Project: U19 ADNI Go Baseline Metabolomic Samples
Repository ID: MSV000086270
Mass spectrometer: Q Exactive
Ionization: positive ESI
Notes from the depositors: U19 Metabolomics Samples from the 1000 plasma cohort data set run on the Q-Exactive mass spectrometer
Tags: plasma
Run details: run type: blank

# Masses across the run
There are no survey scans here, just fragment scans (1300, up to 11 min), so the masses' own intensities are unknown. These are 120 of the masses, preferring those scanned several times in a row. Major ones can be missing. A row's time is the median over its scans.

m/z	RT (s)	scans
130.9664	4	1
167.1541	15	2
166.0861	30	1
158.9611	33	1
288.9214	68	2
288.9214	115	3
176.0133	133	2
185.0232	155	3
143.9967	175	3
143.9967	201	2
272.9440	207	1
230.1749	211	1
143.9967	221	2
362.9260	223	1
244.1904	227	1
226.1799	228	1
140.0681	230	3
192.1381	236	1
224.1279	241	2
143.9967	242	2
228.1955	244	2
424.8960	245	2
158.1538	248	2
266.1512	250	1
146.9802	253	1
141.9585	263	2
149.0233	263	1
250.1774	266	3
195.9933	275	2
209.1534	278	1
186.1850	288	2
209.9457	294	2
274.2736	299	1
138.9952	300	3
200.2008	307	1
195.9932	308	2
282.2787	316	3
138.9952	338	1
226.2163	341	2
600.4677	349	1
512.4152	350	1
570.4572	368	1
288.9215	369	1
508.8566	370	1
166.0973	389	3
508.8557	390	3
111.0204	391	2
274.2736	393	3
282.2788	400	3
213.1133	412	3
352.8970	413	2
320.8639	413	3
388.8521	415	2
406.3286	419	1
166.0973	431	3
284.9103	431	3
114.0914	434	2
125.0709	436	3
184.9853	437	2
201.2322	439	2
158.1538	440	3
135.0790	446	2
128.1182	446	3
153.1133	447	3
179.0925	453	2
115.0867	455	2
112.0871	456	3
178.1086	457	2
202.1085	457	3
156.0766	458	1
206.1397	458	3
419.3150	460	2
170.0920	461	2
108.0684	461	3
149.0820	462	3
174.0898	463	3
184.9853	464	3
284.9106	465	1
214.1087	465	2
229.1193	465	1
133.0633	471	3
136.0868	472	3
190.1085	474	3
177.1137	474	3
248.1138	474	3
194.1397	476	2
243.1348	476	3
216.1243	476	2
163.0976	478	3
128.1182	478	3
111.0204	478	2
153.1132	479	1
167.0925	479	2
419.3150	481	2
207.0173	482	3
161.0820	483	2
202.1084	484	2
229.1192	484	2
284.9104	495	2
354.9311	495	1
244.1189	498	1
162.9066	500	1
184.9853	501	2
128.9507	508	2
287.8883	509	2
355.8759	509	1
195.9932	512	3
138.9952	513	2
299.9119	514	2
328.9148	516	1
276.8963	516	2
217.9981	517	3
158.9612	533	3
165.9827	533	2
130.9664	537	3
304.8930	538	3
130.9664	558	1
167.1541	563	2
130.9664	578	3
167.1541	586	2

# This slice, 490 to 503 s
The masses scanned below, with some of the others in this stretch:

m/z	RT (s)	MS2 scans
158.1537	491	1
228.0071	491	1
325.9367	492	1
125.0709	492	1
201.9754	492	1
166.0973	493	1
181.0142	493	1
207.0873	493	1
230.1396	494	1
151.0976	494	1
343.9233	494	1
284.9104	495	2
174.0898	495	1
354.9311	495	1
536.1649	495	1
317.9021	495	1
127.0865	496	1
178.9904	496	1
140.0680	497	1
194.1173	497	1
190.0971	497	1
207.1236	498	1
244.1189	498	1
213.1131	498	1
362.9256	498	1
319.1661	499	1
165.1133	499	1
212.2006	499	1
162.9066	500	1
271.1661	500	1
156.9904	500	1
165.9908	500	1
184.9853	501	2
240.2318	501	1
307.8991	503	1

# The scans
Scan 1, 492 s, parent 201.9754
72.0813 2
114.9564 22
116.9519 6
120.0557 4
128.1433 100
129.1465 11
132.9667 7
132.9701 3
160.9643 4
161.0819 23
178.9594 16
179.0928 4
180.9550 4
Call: Reads as inorganic or metal-containing ion. A better scan would help confirm this. Confidence 0.78.

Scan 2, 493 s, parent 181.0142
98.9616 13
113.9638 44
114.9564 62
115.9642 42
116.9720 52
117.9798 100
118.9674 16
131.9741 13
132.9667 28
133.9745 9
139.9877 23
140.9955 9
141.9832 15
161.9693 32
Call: Reads as inorganic or metal-containing ion. Confidence 0.80.

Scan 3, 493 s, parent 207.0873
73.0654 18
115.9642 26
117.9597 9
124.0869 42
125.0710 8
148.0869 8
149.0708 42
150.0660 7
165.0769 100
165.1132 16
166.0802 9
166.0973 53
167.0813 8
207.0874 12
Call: Losses from the precursor: C2H2O to 165.0769. By mass alone: 148.0869 C8H10N3+, 125.0710 C6H9N2O+, 124.0869 C6H10N3+, 73.0654 C4H9O+.

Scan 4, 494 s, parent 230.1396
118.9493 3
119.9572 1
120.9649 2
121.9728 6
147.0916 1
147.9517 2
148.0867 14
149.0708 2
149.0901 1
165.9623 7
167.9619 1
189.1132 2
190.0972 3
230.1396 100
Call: Ion formula C12H16N5+; adduct and structure open. A better scan would help confirm this.

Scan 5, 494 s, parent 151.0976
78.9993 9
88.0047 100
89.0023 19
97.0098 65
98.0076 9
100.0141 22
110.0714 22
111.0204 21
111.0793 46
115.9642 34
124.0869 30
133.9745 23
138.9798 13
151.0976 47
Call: Ion formula C7H11N4+; adduct and structure open. A better scan would help confirm this. Much of the strong signal is not assigned to this ion.

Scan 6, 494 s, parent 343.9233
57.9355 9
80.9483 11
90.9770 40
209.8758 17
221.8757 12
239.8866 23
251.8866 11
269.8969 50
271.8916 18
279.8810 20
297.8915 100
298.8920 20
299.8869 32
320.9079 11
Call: Reads as inorganic or metal-containing ion. Confidence 0.80.

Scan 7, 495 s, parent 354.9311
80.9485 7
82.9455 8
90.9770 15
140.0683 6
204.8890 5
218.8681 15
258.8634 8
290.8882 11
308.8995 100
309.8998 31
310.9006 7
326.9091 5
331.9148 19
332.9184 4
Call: Reads as inorganic or metal-containing ion. Confidence 0.80.

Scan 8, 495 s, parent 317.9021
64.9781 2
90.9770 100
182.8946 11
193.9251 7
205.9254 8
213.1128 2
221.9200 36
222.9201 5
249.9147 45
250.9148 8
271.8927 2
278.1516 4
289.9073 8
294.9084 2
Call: Reads as inorganic or metal-containing ion. Confidence 0.80.

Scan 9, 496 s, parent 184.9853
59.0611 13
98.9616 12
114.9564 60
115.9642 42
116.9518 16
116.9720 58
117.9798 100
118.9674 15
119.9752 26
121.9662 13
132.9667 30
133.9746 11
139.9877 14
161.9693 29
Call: Reads as inorganic or metal-containing ion. A better scan would help confirm this. Confidence 0.76.

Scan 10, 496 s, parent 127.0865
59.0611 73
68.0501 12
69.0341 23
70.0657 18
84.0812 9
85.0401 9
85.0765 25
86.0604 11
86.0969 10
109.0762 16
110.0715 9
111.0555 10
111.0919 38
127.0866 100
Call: C6H11N2O+; most likely C6H10N2O as [M+H]+. No structure assigned. Confidence 0.85.

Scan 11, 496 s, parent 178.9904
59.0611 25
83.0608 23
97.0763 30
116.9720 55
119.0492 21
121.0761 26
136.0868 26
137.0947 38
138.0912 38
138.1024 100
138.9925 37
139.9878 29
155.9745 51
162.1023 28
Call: Reads as inorganic or metal-containing ion. A better scan would help confirm this. Confidence 0.78.

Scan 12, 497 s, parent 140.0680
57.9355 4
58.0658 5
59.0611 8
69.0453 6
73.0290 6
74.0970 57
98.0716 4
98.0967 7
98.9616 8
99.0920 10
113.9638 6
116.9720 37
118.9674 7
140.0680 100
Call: By mass alone: 98.0716 C4H8N3+, 73.0290 C3H5O2+, 69.0453 C3H5N2+.

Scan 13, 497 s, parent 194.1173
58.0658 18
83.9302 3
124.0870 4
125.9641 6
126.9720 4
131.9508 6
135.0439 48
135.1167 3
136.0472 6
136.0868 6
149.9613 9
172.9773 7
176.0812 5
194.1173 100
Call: C11H16NO2+; most likely C11H15NO2 as [M+H]+. No structure assigned. Confidence 0.86.

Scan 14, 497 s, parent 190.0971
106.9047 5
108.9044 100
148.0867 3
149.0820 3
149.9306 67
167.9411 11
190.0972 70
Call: Reads as inorganic or metal-containing ion. A better scan would help confirm this. Confidence 0.78.

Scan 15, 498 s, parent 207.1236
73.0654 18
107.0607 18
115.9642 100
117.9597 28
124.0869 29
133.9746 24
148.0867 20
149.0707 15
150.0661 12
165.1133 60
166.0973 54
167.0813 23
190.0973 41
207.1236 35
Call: Ion formula C10H15N4O+; adduct and structure open. A better scan would help confirm this. Confidence 0.97.

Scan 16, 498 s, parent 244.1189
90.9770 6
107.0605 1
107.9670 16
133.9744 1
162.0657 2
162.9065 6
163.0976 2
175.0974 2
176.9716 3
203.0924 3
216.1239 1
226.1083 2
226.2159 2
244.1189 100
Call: Losses from the precursor: H2O to 226.1083. By mass alone: 163.0976 C8H11N4+, 162.0657 C8H8N3O+, 107.0605 C6H7N2+.

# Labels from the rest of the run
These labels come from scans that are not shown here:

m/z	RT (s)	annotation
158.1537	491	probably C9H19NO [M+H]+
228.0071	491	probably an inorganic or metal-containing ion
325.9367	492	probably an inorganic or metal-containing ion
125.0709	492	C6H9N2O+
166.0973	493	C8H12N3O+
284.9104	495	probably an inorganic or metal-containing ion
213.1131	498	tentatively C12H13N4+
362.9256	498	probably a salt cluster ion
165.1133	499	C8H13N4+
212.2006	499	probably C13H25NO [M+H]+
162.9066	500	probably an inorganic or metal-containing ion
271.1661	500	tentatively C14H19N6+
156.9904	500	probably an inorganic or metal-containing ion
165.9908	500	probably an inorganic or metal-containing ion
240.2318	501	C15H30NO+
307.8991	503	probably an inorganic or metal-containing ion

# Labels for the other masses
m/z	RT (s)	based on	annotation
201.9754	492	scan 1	probably an inorganic or metal-containing ion
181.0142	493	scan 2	probably an inorganic or metal-containing ion
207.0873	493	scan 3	unknown
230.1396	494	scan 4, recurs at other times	probably C12H16N5+ (perhaps background, or a peak's tail)
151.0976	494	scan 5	probably C7H11N4+ (the spectrum may be mixed)
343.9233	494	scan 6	probably an inorganic or metal-containing ion
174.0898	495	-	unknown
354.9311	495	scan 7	probably an inorganic or metal-containing ion
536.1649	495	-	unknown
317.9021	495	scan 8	probably an inorganic or metal-containing ion
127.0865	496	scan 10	probably C6H10N2O [M+H]+
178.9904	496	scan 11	probably an inorganic or metal-containing ion
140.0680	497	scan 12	unknown
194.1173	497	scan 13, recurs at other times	probably C11H15NO2 [M+H]+ (perhaps background, or a peak's tail)
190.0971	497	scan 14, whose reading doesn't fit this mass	unknown
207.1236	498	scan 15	probably C10H15N4O+
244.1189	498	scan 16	unknown
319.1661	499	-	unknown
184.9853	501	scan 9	probably an inorganic or metal-containing ion